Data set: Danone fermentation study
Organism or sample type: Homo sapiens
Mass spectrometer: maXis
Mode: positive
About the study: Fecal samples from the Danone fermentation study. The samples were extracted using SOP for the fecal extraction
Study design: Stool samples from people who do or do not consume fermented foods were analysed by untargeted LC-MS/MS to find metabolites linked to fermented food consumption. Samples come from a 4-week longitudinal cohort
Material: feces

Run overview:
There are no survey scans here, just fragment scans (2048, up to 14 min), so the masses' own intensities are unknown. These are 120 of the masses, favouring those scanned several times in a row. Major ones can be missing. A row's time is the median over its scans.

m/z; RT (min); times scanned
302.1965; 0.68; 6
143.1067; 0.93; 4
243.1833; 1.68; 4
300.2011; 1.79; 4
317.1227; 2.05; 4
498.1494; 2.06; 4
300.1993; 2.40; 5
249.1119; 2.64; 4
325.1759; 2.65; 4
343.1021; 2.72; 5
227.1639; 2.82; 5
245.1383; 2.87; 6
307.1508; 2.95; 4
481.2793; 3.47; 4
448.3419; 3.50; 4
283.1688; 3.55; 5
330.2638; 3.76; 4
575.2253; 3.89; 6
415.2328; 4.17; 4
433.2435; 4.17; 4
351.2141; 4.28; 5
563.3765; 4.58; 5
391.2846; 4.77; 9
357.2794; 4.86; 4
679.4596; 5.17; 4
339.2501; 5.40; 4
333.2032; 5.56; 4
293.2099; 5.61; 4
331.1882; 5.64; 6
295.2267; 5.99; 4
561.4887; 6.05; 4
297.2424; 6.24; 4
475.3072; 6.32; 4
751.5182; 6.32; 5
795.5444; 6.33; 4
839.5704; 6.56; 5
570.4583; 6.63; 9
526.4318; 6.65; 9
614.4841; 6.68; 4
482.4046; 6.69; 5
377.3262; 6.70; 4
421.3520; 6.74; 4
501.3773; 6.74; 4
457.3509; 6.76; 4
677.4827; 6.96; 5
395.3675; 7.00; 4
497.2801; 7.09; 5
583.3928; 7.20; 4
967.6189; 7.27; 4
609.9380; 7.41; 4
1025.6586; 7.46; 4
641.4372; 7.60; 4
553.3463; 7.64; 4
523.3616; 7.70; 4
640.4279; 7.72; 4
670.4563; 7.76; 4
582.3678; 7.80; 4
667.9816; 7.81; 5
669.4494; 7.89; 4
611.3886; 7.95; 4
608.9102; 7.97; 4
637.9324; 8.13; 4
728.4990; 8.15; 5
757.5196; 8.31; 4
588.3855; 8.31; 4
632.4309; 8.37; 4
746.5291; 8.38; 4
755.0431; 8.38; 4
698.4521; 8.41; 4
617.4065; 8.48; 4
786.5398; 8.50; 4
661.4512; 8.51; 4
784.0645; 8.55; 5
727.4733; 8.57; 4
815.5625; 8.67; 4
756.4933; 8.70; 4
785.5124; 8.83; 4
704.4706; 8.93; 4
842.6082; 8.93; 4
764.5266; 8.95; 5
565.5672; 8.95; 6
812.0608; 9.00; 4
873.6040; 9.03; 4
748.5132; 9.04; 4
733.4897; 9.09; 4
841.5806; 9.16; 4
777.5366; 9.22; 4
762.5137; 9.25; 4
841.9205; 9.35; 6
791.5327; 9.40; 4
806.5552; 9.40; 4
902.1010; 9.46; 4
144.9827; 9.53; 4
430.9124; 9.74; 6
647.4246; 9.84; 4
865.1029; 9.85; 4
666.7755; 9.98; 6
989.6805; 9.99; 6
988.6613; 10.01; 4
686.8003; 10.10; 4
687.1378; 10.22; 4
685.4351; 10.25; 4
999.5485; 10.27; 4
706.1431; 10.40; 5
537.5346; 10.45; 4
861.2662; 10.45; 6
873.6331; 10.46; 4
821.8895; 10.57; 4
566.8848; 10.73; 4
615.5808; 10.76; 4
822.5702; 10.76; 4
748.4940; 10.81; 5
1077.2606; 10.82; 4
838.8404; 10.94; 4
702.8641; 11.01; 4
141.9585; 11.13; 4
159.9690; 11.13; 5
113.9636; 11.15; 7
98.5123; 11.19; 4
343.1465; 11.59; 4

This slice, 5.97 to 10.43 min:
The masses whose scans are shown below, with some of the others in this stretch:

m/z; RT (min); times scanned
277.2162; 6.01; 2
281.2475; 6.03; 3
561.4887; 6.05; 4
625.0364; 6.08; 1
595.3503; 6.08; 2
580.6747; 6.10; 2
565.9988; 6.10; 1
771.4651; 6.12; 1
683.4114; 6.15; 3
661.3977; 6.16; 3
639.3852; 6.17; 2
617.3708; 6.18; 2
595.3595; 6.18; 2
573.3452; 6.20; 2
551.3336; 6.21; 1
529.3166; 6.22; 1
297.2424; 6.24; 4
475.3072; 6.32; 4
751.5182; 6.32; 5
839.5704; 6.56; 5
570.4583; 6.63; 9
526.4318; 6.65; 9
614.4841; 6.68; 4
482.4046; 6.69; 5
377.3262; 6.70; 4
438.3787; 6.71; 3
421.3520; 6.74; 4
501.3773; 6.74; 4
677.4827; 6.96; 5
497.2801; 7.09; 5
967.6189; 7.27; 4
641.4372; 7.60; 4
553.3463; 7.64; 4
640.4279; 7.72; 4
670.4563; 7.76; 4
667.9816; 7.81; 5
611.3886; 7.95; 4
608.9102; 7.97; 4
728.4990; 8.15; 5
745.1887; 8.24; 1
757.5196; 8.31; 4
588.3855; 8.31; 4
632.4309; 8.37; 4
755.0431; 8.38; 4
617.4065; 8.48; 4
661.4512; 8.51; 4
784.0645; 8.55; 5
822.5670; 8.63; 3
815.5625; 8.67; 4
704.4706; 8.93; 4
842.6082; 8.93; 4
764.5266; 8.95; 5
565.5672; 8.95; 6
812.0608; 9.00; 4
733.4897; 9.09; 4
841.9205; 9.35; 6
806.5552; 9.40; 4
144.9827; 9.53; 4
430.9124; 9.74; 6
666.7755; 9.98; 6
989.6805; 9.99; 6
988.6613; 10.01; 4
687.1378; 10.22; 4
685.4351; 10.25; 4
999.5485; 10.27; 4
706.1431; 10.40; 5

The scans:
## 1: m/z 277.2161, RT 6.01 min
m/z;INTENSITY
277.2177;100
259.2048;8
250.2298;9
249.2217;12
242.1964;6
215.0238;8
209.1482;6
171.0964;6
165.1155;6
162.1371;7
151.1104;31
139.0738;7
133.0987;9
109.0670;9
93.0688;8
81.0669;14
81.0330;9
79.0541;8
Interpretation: Precursor loses H2O to 259.2048, CO to 249.2217. Peaks explained: 259.2048 C18H27O+, 249.2217 C17H29O+, 81.0330 C5H5O+, 79.0541 C6H7+. Composition C18H29O2+; not identified further.

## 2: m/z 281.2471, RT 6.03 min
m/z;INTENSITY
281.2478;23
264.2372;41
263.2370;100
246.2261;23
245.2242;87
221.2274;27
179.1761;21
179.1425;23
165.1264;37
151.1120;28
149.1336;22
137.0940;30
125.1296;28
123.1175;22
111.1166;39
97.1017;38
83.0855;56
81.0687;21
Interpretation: Precursor loses H2O to 263.2370. Likely formula C18H32O2 ([M+H]+, ion C18H33O2+).

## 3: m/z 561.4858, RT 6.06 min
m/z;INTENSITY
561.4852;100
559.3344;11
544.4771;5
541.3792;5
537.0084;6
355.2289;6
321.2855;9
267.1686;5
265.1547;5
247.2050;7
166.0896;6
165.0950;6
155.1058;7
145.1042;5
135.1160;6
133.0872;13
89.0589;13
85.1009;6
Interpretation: Best ion formula, uncertain: C36H65O4+. A better scan would help confirm this.

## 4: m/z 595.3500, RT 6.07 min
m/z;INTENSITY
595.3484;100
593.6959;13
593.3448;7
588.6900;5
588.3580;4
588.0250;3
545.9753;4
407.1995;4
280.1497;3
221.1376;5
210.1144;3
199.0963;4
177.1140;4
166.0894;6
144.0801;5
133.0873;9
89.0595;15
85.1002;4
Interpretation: Low-mass fragments fit 144.0801 C10H10N+, 89.0595 C4H9O2+, 85.1002 C6H13+.

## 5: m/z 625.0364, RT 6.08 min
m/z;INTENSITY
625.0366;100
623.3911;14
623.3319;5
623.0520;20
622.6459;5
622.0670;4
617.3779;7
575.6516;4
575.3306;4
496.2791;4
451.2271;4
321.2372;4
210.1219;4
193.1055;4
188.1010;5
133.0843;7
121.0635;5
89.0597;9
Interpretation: Low-mass fragments fit 89.0597 C4H9O2+.

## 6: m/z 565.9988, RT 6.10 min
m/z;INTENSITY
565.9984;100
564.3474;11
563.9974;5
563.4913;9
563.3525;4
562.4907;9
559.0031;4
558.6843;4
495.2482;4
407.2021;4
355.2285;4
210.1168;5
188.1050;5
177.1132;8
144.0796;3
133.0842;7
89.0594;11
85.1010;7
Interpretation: Low-mass fragments fit 89.0594 C4H9O2+, 85.1010 C6H13+.

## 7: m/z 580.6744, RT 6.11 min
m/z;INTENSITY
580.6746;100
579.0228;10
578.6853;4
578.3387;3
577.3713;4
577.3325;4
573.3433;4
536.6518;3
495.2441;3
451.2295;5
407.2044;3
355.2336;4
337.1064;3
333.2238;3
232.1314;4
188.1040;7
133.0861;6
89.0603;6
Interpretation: Low-mass fragments fit 133.0861 C6H13O3+, 89.0603 C4H9O2+.

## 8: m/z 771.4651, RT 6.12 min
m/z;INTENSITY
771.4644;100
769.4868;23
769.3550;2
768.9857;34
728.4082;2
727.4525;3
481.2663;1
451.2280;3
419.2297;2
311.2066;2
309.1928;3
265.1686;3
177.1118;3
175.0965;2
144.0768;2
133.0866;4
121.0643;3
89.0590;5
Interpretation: Low-mass fragments fit 133.0866 C6H13O3+, 89.0590 C4H9O2+.

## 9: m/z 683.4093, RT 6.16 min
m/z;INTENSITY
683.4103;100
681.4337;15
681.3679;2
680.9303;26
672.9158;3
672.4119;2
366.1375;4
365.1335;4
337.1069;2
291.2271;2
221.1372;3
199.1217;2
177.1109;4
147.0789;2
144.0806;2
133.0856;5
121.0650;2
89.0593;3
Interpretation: Low-mass fragments fit 144.0806 C10H10N+, 121.0650 C8H9O+, 89.0593 C4H9O2+.

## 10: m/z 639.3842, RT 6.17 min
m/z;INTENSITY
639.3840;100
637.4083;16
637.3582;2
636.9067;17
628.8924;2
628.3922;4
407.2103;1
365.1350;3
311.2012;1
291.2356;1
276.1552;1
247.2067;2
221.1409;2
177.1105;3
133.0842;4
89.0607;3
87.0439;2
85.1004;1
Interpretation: Low-mass fragments fit 87.0439 C4H7O2+, 85.1004 C6H13+.

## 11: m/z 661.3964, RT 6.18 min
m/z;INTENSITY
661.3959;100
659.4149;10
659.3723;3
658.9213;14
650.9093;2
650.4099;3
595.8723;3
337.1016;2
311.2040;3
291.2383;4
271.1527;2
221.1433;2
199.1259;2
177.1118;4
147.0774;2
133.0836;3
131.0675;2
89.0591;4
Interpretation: Low-mass fragments fit 89.0591 C4H9O2+.

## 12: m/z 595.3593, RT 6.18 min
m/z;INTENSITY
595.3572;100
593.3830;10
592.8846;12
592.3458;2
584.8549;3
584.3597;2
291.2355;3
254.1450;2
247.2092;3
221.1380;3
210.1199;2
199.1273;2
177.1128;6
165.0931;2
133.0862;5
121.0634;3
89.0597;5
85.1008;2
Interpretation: Low-mass fragments fit 133.0862 C6H13O3+, 89.0597 C4H9O2+, 85.1008 C6H13+.

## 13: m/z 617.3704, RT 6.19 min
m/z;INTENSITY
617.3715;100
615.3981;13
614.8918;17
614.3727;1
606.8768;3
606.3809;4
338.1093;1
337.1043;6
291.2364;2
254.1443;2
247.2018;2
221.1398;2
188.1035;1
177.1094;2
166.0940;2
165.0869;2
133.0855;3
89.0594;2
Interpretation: Low-mass fragments fit 89.0594 C4H9O2+.

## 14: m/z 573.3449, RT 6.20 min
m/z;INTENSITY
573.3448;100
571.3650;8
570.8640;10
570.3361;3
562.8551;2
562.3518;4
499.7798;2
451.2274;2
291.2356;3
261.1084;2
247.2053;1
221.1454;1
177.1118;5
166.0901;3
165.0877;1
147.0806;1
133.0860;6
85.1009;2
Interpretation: Low-mass fragments fit 133.0860 C6H13O3+, 85.1009 C6H13+.

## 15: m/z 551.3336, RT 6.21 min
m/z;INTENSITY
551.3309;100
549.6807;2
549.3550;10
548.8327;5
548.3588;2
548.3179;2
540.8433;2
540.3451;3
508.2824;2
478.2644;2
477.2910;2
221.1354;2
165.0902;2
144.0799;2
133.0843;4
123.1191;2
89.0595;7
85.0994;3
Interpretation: Best ion formula, uncertain: C32H48NaO6+.

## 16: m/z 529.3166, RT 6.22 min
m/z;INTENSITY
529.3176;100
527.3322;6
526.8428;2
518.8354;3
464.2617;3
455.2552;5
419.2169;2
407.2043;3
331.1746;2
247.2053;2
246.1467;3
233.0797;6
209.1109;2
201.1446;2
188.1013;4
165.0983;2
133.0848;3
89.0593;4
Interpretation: Best ion formula, uncertain: C31H45O7+. A better scan would help confirm this.

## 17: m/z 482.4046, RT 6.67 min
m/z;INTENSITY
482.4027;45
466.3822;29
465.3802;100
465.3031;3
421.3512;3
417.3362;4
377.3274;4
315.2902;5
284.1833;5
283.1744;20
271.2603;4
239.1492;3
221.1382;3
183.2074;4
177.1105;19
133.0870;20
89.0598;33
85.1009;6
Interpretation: Composition C25H56NO7+; not identified further. This ion alone may not settle the call. Estimated probability 0.92.

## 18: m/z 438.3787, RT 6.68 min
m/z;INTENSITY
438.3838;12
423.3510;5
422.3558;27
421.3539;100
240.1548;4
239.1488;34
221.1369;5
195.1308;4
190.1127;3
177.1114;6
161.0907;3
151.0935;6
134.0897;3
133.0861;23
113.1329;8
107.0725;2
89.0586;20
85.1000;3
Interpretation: Likely formula C23H48O6 ([M+NH4]+, ion C23H52NO6+). Estimated probability 0.96. Likely class: Organooxygen compounds.
Ranked candidates for C23H48O6 [M+NH4]+: 2-[2-[2-[2-(2-tridecoxyethoxy)ethoxy]ethoxy]ethoxy]ethanol, CCCCCCCCCCCCCOCCOCCOCCOCCOCCO, p=37% | CCCCCCCCCCC(C)COCCOCCOCCOCCOCCO (in silico), p=3% | not listed, p=60%

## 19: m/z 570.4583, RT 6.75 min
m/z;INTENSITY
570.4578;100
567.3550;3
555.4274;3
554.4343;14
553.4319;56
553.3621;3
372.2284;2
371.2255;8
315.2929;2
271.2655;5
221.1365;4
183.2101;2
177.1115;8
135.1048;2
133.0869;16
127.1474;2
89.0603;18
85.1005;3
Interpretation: Likely formula C29H60O9 ([M+NH4]+, ion C29H64NO9+). Estimated probability 0.95.
Ranked candidates for C29H60O9 [M+NH4]+: CCCCCCCCCCCCCOCCOCCOCCOCCOCCOCCOCCOCCO, p=33% | CC(C)CCCCCCCCCCOCCOCCOCCOCCOCCOCCOCCOCCO, p=7% | not listed, p=60%

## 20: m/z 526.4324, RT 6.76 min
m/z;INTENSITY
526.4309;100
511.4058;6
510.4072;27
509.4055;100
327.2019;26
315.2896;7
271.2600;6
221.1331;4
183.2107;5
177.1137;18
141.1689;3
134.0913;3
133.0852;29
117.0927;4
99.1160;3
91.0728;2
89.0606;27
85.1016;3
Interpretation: Likely formula C27H56O8 ([M+NH4]+, ion C27H60NO8+). Estimated probability 0.91.
Ranked candidates for C27H56O8 [M+NH4]+: CCCCCCCCCCCCCOCCOCCOCCOCCOCCOCCOCCO, p=23% | CC(C)CCCCCCCCCCOCCOCCOCCOCCOCCOCCOCCO, p=16% | not listed, p=61%

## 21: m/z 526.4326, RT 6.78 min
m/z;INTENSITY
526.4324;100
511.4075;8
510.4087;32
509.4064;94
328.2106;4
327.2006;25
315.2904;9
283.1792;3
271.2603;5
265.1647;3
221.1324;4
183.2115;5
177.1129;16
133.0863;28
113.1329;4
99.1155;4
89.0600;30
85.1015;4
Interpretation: Likely formula C27H56O8 ([M+NH4]+, ion C27H60NO8+). Estimated probability 0.91. Likely class: Organooxygen compounds.
Ranked candidates for C27H56O8 [M+NH4]+: CCCCCCCCCCCCCOCCOCCOCCOCCOCCOCCOCCO, p=23% | CC(C)CCCCCCCCCCOCCOCCOCCOCCOCCOCCOCCO, p=16% | not listed, p=61%

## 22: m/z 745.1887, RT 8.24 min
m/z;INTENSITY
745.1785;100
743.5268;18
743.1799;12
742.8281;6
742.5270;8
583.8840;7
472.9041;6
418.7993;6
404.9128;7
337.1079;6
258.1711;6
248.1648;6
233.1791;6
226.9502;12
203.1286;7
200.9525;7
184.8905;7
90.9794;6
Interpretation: No confident match or formula.

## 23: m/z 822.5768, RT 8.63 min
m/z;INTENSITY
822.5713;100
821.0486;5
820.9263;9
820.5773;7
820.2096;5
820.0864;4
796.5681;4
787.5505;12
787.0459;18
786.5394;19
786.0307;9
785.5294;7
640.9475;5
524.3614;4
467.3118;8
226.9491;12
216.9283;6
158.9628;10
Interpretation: Unassigned.

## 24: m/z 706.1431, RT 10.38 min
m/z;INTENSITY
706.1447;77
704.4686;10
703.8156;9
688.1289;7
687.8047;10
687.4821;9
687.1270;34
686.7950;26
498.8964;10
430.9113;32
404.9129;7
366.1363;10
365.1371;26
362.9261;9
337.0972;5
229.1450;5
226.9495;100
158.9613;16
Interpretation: Level 4: C29H30BrF2N7O7 | [M+H]+.

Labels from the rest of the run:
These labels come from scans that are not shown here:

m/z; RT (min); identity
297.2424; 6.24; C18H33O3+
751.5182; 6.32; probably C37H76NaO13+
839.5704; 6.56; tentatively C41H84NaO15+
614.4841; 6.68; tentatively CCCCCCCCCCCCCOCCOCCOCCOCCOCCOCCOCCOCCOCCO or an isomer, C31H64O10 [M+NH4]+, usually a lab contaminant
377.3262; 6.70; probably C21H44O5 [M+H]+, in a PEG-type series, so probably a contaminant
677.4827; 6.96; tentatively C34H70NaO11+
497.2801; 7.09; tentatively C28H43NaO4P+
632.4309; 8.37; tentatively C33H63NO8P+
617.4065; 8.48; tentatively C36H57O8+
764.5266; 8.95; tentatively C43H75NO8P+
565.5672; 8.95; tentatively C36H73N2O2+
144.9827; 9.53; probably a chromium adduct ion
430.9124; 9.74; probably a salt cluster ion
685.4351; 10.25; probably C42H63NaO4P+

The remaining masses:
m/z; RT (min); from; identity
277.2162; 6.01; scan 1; probably C18H29O2+
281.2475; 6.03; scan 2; probably C18H32O2 [M+H]+
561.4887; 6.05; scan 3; tentatively C36H65O4+
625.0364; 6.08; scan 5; unlabelled
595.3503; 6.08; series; probably an ethoxylated polymer, one of a series with steps of C2H4O
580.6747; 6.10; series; probably an ethoxylated polymer, one of a series with steps of C2H4O
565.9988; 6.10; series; probably an ethoxylated polymer, one of a series with steps of C2H4O
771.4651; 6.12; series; probably an ethoxylated polymer, one of a series with steps of C2H4O
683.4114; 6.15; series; probably an ethoxylated polymer, one of a series with steps of C2H4O
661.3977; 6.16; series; probably an ethoxylated polymer, one of a series with steps of C2H4O
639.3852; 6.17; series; probably an ethoxylated polymer, one of a series with steps of C2H4O
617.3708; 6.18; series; probably an ethoxylated polymer, one of a series with steps of C2H4O
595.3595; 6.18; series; probably an ethoxylated polymer, one of a series with steps of C2H4O
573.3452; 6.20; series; probably an ethoxylated polymer, one of a series with steps of C2H4O
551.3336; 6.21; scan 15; tentatively C32H48NaO6+, in a PEG-type series, so probably a contaminant
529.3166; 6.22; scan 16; tentatively C31H45O7+
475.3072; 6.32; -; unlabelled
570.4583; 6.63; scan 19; probably C29H60O9 [M+NH4]+, in a PEG-type series, so probably a contaminant
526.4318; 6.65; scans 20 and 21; probably C27H56O8 [M+NH4]+, in a PEG-type series, so probably a contaminant
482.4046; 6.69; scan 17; probably C25H56NO7+, in a PEG-type series, so probably a contaminant
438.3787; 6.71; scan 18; probably C23H48O6 [M+NH4]+, in a PEG-type series, so probably a contaminant
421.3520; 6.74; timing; probably [M+H]+ of the molecule that gives 438.3787 (C23H48O6), in a PEG-type series, so probably a contaminant
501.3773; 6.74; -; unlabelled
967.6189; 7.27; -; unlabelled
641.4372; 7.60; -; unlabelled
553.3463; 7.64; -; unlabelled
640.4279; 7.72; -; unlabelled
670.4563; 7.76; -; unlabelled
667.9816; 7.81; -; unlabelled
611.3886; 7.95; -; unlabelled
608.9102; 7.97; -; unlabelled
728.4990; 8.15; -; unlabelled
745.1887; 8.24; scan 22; unlabelled
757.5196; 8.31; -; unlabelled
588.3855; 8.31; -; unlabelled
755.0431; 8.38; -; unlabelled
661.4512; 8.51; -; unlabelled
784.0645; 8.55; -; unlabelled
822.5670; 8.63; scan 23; unlabelled
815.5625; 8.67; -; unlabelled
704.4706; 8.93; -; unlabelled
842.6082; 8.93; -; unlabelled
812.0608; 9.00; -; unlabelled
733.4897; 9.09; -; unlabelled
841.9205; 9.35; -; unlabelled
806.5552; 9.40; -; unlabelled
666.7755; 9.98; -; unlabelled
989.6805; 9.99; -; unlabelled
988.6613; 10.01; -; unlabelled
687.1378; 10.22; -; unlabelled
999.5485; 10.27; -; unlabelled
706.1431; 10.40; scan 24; probably C29H30BrF2N7O7 [M+H]+

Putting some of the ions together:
- At 6.71 min, 2 masses probably come from one molecule, C23H48O6, in a PEG-type series, so probably a contaminant: 438.3787 [M+NH4]+ and 421.3520 [M+H]+.